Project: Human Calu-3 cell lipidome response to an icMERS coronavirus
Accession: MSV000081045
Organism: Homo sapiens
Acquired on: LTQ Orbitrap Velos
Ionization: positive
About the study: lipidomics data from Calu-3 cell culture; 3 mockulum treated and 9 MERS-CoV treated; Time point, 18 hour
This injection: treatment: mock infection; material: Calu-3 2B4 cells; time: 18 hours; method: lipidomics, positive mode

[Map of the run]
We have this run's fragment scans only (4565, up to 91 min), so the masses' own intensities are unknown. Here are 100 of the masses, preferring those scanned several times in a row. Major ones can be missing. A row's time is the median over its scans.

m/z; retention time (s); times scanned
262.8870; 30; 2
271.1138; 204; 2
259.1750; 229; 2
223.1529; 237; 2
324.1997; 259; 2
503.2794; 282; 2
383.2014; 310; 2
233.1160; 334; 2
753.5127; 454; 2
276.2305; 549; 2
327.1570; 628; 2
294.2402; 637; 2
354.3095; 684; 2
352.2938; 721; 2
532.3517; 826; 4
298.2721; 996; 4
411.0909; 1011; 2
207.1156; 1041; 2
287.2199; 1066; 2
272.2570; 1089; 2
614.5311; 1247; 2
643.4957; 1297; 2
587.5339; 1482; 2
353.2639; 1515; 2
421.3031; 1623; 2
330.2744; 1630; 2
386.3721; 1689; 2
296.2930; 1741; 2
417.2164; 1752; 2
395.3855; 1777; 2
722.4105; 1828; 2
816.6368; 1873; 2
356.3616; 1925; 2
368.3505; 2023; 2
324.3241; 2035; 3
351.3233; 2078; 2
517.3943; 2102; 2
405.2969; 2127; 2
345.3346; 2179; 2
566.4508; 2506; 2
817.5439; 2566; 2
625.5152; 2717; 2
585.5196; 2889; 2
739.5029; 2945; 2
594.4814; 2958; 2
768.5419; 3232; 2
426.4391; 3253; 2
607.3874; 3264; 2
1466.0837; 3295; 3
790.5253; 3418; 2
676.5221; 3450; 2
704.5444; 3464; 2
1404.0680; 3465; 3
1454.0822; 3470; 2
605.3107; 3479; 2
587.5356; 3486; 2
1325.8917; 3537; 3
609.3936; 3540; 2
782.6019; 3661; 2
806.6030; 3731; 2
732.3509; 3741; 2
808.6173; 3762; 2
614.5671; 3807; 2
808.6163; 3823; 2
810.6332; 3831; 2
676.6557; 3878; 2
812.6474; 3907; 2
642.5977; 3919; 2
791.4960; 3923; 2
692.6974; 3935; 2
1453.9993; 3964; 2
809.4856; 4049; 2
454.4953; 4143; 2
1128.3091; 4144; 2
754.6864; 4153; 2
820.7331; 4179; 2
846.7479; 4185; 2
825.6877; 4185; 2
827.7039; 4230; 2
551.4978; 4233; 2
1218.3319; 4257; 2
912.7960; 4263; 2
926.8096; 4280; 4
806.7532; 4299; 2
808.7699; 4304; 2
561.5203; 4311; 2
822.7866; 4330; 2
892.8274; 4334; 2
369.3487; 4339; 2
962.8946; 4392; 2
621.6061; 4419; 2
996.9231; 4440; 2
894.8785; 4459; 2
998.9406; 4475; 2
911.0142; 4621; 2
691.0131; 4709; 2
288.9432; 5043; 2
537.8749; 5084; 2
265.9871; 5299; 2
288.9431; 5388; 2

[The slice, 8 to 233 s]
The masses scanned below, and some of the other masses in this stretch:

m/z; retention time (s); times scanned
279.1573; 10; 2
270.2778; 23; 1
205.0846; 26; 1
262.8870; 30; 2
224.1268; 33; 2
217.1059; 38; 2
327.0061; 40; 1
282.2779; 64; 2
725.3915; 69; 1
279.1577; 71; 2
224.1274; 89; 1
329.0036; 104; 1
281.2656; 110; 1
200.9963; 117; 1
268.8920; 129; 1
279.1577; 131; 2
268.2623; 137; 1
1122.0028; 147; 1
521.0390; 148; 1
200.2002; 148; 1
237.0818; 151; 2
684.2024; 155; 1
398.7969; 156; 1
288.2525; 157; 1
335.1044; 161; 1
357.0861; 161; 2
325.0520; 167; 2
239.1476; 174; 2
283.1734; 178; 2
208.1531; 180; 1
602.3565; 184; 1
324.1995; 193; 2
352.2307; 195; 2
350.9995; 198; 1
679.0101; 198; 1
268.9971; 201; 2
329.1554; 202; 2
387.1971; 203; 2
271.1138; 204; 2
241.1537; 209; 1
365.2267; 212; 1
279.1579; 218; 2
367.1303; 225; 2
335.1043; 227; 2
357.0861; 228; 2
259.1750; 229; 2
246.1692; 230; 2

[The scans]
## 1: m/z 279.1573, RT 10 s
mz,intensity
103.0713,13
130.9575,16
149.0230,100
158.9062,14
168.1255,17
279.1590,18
Likely formula C16H22O4 ([M+H]+, ion C16H23O4+). Class: Benzene and substituted derivatives.
Candidates for C16H22O4 [M+H]+, with the chance of each:
Octyl hydrogen phthalate, CCCCCCCCOC(=O)c1ccccc1C(=O)O 26%
Diisobutyl phthalate, CC(C)COC(=O)c1ccccc1C(=O)OCC(C)C 6%
Dibutyl phthalate, CCCCOC(=O)c1ccccc1C(=O)OCCCC 6%
2-Methyl butyl propyl phthalate, CCCOC(=O)c1ccccc1C(=O)OCC(C)CC 3%
none of these 59%
Fragment ions:
m/z 279.1590 C16H23O4+ precursor
m/z 149.0230 C8H5O3+

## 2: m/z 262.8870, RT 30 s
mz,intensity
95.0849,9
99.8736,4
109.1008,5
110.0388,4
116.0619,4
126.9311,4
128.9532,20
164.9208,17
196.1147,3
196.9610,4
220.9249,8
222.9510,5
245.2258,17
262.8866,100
Likely inorganic or metal-containing ion. A better scan would help confirm this.

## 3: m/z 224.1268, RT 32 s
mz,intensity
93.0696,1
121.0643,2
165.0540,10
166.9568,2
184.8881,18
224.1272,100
Tentative composition C12H18NO3+. This spectrum alone may not be enough to confirm it.

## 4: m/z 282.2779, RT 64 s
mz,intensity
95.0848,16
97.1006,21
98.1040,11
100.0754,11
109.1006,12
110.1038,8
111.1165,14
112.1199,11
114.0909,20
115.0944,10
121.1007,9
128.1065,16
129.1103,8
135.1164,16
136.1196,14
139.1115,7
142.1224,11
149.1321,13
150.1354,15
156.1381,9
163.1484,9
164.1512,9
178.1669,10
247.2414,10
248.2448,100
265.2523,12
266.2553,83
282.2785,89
Ion formula C18H36NO+; adduct and structure open.

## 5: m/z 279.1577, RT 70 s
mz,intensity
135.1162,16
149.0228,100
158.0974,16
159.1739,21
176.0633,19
Likely formula C16H22O4 ([M+H]+, ion C16H23O4+). Class: Benzene and substituted derivatives.
Candidates for C16H22O4 [M+H]+, with the chance of each:
Dibutyl phthalate, CCCCOC(=O)c1ccccc1C(=O)OCCCC 34%
Diisobutyl phthalate, CC(C)COC(=O)c1ccccc1C(=O)OCC(C)C 5%
Octyl hydrogen phthalate, CCCCCCCCOC(=O)c1ccccc1C(=O)O 3%
none of these 58%
Fragment ions:
m/z 149.0228 C8H5O3+
m/z 135.1162 C10H15+

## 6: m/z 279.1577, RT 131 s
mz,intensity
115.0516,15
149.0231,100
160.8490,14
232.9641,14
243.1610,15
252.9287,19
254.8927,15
Likely formula C16H22O4 ([M+H]+, ion C16H23O4+). Class: Benzene and substituted derivatives.
Candidates for C16H22O4 [M+H]+, with the chance of each:
Octyl hydrogen phthalate, CCCCCCCCOC(=O)c1ccccc1C(=O)O 17%
Dibutyl phthalate, CCCCOC(=O)c1ccccc1C(=O)OCCCC 4%
Diisobutyl phthalate, CC(C)COC(=O)c1ccccc1C(=O)OCC(C)C 4%
none of these 75%
Fragment ions:
m/z 149.0231 C8H5O3+

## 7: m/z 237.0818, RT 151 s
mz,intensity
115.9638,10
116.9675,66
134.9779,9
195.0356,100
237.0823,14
Likely inorganic or metal-containing ion.

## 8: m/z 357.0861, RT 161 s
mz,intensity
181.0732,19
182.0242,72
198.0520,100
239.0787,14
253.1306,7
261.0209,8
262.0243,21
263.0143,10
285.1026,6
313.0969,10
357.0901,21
[M+Na]+ of C16H18N2O4S; probably Penicillin G, CC1(C)SC2C(NC(=O)Cc3ccccc3)C(=O)N2C1C(=O)O or a near isomer. Class: Peptidomimetics.
Fragment ions:
m/z 357.0901 C16H18N2NaO4S+ precursor
m/z 313.0969 C15H18N2NaO2S+ (CO2 lost)
m/z 285.1026 C14H18N2NaOS+ (C2O3 lost)
m/z 261.0209 C13H9O4S+ (C3H9N2Na lost)
m/z 253.1306 C14H18N2NaO+
m/z 239.0787 C12H12N2NaO2+
m/z 198.0520 C10H9NNaO2+
m/z 182.0242 C6H9NNaO2S+
m/z 181.0732 C10H10N2Na+

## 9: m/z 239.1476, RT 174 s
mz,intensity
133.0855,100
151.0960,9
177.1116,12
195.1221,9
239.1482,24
[M+H]+ of C10H22O6; best candidate, uncertain: pentaethylene glycol, OCCOCCOCCOCCOCCO.
Candidates for C10H22O6 [M+H]+, with the chance of each:
pentaethylene glycol, OCCOCCOCCOCCOCCO 68%
none of these 32%
Fragment ions:
m/z 239.1482 C10H23O6+ precursor
m/z 195.1221 C8H19O5+ (C2H4O lost)
m/z 177.1116 C8H17O4+ (C2H6O2 lost)
m/z 151.0960 C6H15O4+ (C4H8O2 lost)
m/z 133.0855 C6H13O3+

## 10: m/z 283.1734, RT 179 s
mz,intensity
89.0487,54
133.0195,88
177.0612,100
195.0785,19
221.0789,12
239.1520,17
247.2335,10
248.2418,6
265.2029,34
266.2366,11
Ion formula C12H27O7+; adduct and structure open. A better scan would help confirm this. Much of the strong signal is not assigned to this ion.

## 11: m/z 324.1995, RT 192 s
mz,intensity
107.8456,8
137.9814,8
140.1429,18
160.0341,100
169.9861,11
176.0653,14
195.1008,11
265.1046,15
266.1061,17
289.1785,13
Tentative composition C14H30NO7+. Another ion of the same compound would help confirm this.

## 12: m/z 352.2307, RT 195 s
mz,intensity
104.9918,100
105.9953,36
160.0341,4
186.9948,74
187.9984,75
Ion formula C16H34NO7+; adduct and structure open. A better scan would help confirm this.

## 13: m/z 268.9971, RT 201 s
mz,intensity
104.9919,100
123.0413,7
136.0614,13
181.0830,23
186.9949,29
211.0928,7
Likely salt cluster ion: C6H9O6Na4+. A better scan would help confirm this.

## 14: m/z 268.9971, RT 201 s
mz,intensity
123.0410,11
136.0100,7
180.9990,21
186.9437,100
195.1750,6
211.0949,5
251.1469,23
Likely salt cluster ion: C6H9O6Na4+. A better scan would help confirm this.

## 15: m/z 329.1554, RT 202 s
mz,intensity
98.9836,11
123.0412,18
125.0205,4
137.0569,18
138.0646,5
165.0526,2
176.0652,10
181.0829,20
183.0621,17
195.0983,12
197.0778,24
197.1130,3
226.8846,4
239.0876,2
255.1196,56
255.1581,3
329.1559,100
Ranked ion formulas (unconfirmed): C14H26NaO7+, score 0.11. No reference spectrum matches.

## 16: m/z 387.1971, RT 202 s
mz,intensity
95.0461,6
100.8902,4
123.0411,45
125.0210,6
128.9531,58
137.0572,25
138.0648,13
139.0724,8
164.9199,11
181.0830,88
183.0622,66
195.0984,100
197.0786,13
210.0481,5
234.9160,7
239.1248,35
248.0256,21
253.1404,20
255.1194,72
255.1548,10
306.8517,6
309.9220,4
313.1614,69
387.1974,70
Likely formula C17H32O8 ([M+Na]+, ion C17H32NaO8+). A better scan would help confirm this.
Fragment ions:
m/z 387.1974 C17H32NaO8+ precursor
m/z 313.1614 C14H26NaO6+ (C3H6O2 lost)
m/z 255.1548 C12H24NaO4+
m/z 255.1194 C11H20NaO5+
m/z 253.1404 C12H22NaO4+
m/z 239.1248 C11H20NaO4+
m/z 197.0786 C8H14NaO4+
m/z 195.0984 C9H16NaO3+
m/z 183.0622 C7H12NaO4+
m/z 181.0830 C8H14NaO3+
m/z 139.0724 C6H12NaO2+
m/z 137.0572 C6H10NaO2+
m/z 125.0210 C4H6NaO3+
m/z 123.0411 C5H8NaO2+
m/z 95.0461 C4H8NaO+

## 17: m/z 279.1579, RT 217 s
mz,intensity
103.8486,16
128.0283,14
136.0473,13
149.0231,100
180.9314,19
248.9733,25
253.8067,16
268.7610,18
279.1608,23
Tentative composition C16H23O4+.

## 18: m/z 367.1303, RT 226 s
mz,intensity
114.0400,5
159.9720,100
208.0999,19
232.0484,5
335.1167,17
Ion formula C17H23N2O5S+; adduct and structure open. A better scan would help confirm this. Much of the strong signal is not assigned to this ion.

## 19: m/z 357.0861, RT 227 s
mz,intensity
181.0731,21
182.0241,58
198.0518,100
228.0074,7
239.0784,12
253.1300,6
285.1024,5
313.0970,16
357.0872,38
[M+Na]+ of C16H18N2O4S; probably Penicillin G, CC1(C)SC2C(NC(=O)Cc3ccccc3)C(=O)N2C1C(=O)O or a near isomer. Class: Peptidomimetics.
Fragment ions:
m/z 357.0872 C16H18N2NaO4S+ precursor
m/z 313.0970 C15H18N2NaO2S+ (CO2 lost)
m/z 285.1024 C14H18N2NaOS+ (C2O3 lost)
m/z 253.1300 C14H18N2NaO+
m/z 239.0784 C12H12N2NaO2+
m/z 228.0074 C10H7NNaO2S+
m/z 198.0518 C10H9NNaO2+
m/z 181.0731 C10H10N2Na+

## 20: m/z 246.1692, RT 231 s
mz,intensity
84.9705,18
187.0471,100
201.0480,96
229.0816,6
Tentative composition C12H24NO4+. A better scan would help confirm this. Much of the strong signal is not assigned to this ion.

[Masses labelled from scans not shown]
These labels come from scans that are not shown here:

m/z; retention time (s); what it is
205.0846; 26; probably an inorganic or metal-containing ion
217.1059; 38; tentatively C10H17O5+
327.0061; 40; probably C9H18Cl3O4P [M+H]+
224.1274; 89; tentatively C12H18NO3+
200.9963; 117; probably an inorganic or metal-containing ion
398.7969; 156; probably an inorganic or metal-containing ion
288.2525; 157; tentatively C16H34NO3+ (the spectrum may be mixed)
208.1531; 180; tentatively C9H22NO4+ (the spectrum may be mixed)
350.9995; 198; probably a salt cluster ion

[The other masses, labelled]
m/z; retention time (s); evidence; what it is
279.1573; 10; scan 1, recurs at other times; probably C16H22O4 [M+H]+ (perhaps background, or a peak's tail)
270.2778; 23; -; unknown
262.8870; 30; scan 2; probably an inorganic or metal-containing ion
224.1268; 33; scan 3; tentatively C12H18NO3+
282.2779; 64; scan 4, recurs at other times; probably C18H36NO+ (perhaps background, or a peak's tail)
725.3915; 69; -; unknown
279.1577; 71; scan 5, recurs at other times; probably C16H22O4 [M+H]+ (perhaps background, or a peak's tail)
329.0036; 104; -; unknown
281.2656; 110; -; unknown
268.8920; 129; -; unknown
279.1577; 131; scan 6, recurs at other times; probably C16H22O4 [M+H]+ (perhaps background, or a peak's tail)
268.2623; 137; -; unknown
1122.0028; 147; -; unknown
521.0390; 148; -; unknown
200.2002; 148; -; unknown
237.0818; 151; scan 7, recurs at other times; probably an inorganic or metal-containing ion (perhaps background, or a peak's tail)
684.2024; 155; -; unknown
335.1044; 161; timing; probably [M+H]+ of the molecule that gives 357.0861 (likely Penicillin G or an isomer)
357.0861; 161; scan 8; likely Penicillin G or an isomer, C16H18N2O4S [M+Na]+
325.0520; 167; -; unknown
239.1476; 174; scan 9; tentatively pentaethylene glycol, C10H22O6 [M+H]+, usually a lab contaminant
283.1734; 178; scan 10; probably C12H27O7+ (the spectrum may be mixed)
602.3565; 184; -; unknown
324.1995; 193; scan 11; tentatively C14H30NO7+
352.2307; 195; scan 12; probably C16H34NO7+
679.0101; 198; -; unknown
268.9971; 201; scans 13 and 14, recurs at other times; probably a salt cluster ion (perhaps background, or a peak's tail)
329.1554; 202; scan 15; unknown
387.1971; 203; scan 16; probably C17H32O8 [M+Na]+
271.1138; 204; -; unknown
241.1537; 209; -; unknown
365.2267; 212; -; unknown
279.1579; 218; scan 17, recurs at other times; tentatively C16H23O4+ (perhaps background, or a peak's tail)
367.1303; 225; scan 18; probably C17H23N2O5S+ (the spectrum may be mixed)
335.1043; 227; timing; probably [M+H]+ of the molecule that gives 357.0861 (likely Penicillin G or an isomer)
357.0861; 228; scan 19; likely Penicillin G or an isomer, C16H18N2O4S [M+Na]+
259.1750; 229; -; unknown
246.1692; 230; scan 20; tentatively C12H24NO4+ (the spectrum may be mixed)

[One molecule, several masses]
- At 161 s, 2 masses probably come from one molecule, likely Penicillin G or an isomer (C16H18N2O4S): 357.0861 [M+Na]+ and 335.1044 [M+H]+.
- At 228 s, 2 masses probably come from one molecule, likely Penicillin G or an isomer (C16H18N2O4S): 357.0861 [M+Na]+ and 335.1043 [M+H]+.